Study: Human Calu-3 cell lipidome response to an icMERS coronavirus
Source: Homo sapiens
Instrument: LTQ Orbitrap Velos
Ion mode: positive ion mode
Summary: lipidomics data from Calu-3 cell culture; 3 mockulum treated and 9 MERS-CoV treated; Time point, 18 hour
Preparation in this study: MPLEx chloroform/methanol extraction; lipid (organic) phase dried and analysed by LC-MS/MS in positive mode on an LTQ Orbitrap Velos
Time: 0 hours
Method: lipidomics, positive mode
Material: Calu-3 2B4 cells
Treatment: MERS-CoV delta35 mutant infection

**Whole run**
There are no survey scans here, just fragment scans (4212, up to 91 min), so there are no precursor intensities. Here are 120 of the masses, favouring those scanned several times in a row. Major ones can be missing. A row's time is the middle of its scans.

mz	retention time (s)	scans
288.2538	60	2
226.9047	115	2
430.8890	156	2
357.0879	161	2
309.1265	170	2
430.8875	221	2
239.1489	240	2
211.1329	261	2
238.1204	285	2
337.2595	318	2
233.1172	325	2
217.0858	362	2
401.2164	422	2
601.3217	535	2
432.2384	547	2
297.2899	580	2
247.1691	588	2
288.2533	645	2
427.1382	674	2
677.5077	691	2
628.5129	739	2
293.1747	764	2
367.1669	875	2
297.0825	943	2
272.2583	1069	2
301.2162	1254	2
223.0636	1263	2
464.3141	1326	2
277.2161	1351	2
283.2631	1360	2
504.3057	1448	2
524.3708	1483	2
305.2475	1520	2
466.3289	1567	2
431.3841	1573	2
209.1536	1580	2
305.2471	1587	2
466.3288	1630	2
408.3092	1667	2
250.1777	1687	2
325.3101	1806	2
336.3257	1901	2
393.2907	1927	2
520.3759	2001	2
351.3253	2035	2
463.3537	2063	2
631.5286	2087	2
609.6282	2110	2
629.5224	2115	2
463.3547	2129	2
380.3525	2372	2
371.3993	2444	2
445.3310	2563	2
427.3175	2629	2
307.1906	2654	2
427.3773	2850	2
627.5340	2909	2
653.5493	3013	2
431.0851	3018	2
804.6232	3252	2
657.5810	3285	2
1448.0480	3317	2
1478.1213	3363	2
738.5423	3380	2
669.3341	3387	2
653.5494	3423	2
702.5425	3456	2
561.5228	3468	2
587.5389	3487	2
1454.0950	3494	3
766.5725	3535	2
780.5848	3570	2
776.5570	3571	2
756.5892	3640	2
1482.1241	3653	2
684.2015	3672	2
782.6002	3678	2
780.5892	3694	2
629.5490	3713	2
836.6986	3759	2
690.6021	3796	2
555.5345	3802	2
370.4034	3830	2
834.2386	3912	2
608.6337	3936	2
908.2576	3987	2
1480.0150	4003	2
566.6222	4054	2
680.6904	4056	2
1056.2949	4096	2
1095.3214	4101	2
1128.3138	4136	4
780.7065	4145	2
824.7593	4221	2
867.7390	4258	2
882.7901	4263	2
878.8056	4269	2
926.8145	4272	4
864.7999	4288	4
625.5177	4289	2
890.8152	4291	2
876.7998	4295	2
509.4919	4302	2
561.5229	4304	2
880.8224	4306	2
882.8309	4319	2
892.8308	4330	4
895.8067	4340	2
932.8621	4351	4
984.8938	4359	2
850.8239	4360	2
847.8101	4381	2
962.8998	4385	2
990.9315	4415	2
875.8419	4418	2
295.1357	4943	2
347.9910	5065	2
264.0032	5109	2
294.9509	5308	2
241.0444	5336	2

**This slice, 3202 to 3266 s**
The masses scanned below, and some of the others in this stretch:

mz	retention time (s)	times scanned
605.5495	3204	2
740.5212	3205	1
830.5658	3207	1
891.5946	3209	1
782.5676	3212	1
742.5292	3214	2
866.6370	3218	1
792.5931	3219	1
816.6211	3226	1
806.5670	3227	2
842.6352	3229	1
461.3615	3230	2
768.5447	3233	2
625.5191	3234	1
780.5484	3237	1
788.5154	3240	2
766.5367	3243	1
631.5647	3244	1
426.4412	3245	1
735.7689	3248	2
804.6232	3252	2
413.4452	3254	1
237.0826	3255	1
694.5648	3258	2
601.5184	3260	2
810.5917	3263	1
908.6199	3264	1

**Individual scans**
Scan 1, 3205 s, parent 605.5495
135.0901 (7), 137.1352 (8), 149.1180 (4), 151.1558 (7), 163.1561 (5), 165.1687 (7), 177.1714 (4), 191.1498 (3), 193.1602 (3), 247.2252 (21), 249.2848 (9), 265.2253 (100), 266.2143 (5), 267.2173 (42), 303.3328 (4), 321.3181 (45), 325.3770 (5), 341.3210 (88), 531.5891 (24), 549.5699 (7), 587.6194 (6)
The ion is C39H73O4+. This scan alone may not settle the call.

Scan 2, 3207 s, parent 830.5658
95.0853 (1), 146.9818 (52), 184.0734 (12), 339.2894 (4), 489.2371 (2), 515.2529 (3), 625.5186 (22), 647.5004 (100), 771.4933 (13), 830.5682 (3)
Ion C46H82NNaO8P+, likely [M+Na]+ of C46H82NO8P; structure open. Estimated probability 0.78.
Fragment ions: 146.9818 C2H5NaO4P+; 339.2894 C21H39O3+; 625.5186 C41H69O4+; 771.4933 C43H73NaO8P+; 830.5682 C46H82NNaO8P+ (precursor)

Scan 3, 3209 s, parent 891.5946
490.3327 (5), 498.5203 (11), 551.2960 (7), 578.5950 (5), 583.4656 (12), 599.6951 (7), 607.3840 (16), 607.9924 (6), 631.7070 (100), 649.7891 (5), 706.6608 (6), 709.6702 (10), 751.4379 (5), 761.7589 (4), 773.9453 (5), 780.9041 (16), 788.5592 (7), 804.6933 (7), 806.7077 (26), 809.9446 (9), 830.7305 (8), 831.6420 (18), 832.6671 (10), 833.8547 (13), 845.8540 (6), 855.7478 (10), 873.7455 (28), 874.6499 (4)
Best ion formula, uncertain: C47H88O13P+. This scan alone may not settle the call. Some main peaks are unassigned, so the spectrum may be mixed.

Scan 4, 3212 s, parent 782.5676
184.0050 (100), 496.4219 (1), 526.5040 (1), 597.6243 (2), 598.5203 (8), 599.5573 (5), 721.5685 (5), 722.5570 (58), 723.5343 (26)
Best ion formula, uncertain: C44H81NO8P+. This scan alone may not settle the call. Some main peaks are unassigned, so the spectrum may be mixed.

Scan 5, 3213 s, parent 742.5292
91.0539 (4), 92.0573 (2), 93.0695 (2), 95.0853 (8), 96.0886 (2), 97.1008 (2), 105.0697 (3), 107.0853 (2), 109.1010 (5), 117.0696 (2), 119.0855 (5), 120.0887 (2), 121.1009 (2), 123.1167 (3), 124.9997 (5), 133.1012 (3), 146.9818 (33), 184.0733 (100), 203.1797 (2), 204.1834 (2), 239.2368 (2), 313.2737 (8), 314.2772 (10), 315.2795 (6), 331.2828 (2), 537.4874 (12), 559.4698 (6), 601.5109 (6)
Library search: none. Formula: undetermined. Small ions: 119.0855 C9H11+, 95.0853 C7H11+.

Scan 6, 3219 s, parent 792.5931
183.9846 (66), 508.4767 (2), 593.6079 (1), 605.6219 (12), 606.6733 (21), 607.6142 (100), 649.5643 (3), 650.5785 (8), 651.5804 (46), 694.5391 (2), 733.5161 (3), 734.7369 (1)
Best ion formula, uncertain: C46H83NO7P+. This scan alone may not settle the call.

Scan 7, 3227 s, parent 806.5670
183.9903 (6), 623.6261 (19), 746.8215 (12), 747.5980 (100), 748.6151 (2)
Best ion formula, uncertain: C46H81NO8P+.

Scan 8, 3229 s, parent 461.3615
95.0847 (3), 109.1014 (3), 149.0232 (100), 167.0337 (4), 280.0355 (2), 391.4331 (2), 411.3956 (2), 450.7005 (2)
Ion C29H49O4+, likely [M+H]+ of C29H48O4; structure open. Estimated probability 0.97. Likely class: Benzene and substituted derivatives.
Fragment ions: 149.0232 C8H5O3+
Ranked candidates for C29H48O4 [M+H]+: 25% 1-O-decyl 2-O-undecyl benzene-1,2-dicarboxylate, CCCCCCCCCCCOC(=O)c1ccccc1C(=O)OCCCCCCCCCC; 4% CCCCCCCCCCCCCCOC(=O)c1ccccc1C(=O)OC(C(C)C)C(C)C; 3% 2-O-heptan-2-yl 1-O-tetradecyl benzene-1,2-dicarboxylate, CCCCCCCCCCCCCCOC(=O)c1ccccc1C(=O)OC(C)CCCCC; 3% 1-O-decyl 2-O-(9-methyldecyl) benzene-1,2-dicarboxylate, CCCCCCCCCCOC(=O)c1ccccc1C(=O)OCCCCCCCCC(C)C; 65% not listed

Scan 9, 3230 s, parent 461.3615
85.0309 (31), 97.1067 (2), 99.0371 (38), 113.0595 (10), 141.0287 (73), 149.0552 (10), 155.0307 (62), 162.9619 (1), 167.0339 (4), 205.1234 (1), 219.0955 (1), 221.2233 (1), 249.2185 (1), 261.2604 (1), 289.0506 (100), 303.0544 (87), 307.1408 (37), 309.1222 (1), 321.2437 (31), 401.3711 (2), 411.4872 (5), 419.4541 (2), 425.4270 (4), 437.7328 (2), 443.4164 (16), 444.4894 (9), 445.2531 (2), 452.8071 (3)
The ion is C29H49O4+. This scan alone may not settle the call. Some main peaks are unassigned, so the spectrum may be mixed.

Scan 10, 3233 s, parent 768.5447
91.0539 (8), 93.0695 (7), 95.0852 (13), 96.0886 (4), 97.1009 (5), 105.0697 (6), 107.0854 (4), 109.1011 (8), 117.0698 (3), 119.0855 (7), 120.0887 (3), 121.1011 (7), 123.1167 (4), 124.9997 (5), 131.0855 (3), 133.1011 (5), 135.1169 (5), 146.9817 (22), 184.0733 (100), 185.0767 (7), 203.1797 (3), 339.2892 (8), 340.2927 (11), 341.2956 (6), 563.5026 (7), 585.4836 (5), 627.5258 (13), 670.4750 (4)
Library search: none. Formula: undetermined. Losses from the precursor: C2H8NO4P to 627.5258. Small ions: 135.1169 C10H15+, 121.1011 C9H13+, 119.0855 C9H11+, 109.1011 C8H13+, 105.0697 C8H9+, 95.0852 C7H11+, 93.0695 C7H9+, 91.0539 C7H7+.

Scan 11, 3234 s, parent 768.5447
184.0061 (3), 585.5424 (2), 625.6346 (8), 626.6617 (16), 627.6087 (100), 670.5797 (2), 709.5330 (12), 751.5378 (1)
The ion is C43H77NO8P+. The selected precursor is its M+2 isotope peak.

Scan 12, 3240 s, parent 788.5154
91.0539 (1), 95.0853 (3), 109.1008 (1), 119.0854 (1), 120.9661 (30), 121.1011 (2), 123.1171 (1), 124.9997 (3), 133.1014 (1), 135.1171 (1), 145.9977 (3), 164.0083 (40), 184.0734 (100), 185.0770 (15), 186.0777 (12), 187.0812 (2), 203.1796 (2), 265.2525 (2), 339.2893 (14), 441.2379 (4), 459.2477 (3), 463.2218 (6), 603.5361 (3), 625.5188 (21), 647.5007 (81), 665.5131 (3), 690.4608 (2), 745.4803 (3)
Best ion formula, uncertain: C43H76NNaO8P+. Estimated probability 0.84. Likely class: Glycerophospholipids.
Fragment ions: 164.0083 C2H8NNaO4P+; 339.2893 C21H39O3+; 463.2218 C23H37NaO6P+; 625.5188 C41H69O4+

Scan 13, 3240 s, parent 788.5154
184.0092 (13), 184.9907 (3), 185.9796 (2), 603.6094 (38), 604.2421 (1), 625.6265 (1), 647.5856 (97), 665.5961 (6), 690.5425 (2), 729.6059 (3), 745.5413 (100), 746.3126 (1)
Best ion formula, uncertain: C43H76NNaO8P+. This scan alone may not settle the call. Some main peaks are unassigned, so the spectrum may be mixed.

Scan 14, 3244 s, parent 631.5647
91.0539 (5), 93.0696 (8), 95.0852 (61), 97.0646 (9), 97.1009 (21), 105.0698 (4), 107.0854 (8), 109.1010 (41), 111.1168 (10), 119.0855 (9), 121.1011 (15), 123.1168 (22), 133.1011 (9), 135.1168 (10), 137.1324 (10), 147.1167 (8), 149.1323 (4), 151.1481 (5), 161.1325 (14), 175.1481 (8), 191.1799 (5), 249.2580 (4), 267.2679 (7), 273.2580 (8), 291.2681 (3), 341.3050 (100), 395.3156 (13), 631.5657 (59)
Ion C41H75O4+, likely [M+H-H2O]+ of C41H76O5; structure open. Estimated probability 0.91.
Fragment ions: 91.0539 C7H7+; 93.0696 C7H9+; 95.0852 C7H11+; 97.0646 C6H9O+; 97.1009 C7H13+; 105.0698 C8H9+; 107.0854 C8H11+; 109.1010 C8H13+; 111.1168 C8H15+; 119.0855 C9H11+; 121.1011 C9H13+; 123.1168 C9H15+; 133.1011 C10H13+; 135.1168 C10H15+; 137.1324 C10H17+; 147.1167 C11H15+; 151.1481 C11H19+; 161.1325 C12H17+; 175.1481 C13H19+; 191.1799 C14H23+; 267.2679 C18H35O+; 273.2580 C20H33+; 341.3050 C21H41O3+; 395.3156 C24H43O4+; 631.5657 C41H75O4+ (precursor)

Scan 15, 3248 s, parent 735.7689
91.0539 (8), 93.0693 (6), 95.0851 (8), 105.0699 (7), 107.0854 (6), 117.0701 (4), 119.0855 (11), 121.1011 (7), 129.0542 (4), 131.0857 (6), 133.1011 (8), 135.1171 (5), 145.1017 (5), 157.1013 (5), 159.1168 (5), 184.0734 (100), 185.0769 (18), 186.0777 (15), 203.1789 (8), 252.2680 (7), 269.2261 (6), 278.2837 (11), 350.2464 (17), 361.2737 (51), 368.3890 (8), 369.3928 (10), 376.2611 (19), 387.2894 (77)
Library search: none. Formula: undetermined. Small ions: 135.1171 C10H15+, 133.1011 C10H13+, 131.0857 C10H11+, 121.1011 C9H13+, 119.0855 C9H11+, 107.0854 C8H11+, 105.0699 C8H9+, 95.0851 C7H11+, 93.0693 C7H9+, 91.0539 C7H7+.

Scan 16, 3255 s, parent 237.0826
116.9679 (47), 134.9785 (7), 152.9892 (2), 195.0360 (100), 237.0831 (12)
Likely inorganic or metal-containing ion. Estimated probability 0.93.

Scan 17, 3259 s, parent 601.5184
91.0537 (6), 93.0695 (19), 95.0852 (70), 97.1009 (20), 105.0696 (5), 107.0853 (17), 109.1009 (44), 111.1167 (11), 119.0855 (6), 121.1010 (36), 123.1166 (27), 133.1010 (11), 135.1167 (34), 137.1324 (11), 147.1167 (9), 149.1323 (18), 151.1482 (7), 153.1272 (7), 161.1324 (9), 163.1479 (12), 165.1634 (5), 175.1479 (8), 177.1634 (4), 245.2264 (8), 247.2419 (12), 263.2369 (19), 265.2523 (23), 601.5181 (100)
Ion C39H69O4+, likely [M+H-H2O]+ of C39H70O5; structure open. Estimated probability 0.84.
Fragment ions: 91.0537 C7H7+; 93.0695 C7H9+; 95.0852 C7H11+; 97.1009 C7H13+; 105.0696 C8H9+; 107.0853 C8H11+; 109.1009 C8H13+; 111.1167 C8H15+; 119.0855 C9H11+; 121.1010 C9H13+; 123.1166 C9H15+; 133.1010 C10H13+; 135.1167 C10H15+; 137.1324 C10H17+; 147.1167 C11H15+; 149.1323 C11H17+; 151.1482 C11H19+; 153.1272 C10H17O+; 161.1324 C12H17+; 163.1479 C12H19+; 165.1634 C12H21+; 175.1479 C13H19+; 177.1634 C13H21+; 245.2264 C18H29+; 247.2419 C18H31+; 263.2369 C18H31O+; 265.2523 C18H33O+; 601.5181 C39H69O4+ (precursor)

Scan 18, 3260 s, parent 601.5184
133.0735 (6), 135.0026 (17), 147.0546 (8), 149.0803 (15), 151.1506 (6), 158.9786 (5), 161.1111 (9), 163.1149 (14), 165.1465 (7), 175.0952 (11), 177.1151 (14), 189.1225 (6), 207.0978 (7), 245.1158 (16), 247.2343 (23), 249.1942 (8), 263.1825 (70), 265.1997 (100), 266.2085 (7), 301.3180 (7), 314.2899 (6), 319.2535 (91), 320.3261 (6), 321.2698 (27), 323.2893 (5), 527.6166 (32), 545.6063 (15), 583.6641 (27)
Best ion formula, uncertain: C39H69O4+. This scan alone may not settle the call.

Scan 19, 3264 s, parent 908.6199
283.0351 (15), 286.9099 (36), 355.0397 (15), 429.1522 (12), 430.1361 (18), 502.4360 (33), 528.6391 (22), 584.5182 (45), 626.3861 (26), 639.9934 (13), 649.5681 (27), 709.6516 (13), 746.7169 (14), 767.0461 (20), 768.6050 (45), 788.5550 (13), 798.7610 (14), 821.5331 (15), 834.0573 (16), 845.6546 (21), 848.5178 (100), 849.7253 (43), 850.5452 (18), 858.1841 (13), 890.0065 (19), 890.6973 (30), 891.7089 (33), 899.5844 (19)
Best ion formula, uncertain: C47H91NO13P+. This scan alone may not settle the call.

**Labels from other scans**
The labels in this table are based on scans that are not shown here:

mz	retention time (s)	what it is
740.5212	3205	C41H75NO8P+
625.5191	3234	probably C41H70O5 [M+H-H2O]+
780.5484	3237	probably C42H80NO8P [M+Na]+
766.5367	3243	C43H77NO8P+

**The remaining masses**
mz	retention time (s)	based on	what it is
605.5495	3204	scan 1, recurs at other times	probably C39H73O4+ (perhaps background, or a peak's tail)
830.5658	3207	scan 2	probably C46H82NO8P [M+Na]+
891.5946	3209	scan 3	tentatively C47H88O13P+ (the spectrum may be mixed)
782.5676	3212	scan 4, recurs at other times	tentatively C44H81NO8P+ (the spectrum may be mixed) (perhaps background, or a peak's tail)
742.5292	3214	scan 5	no label
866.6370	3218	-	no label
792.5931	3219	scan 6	tentatively C46H83NO7P+
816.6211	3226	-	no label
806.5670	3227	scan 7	tentatively C46H81NO8P+
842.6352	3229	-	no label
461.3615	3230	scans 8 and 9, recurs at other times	probably C29H48O4 [M+H]+ (perhaps background, or a peak's tail)
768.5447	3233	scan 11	perhaps an isotope peak of C43H77NO8P+
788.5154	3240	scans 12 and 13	tentatively C43H76NNaO8P+
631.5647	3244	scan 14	probably C41H76O5 [M+H-H2O]+
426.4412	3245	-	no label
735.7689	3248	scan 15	no label
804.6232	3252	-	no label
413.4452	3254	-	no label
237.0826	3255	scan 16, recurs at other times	probably an inorganic or metal-containing ion (perhaps background, or a peak's tail)
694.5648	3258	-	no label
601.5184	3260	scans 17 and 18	probably C39H70O5 [M+H-H2O]+
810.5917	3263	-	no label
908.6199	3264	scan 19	tentatively C47H91NO13P+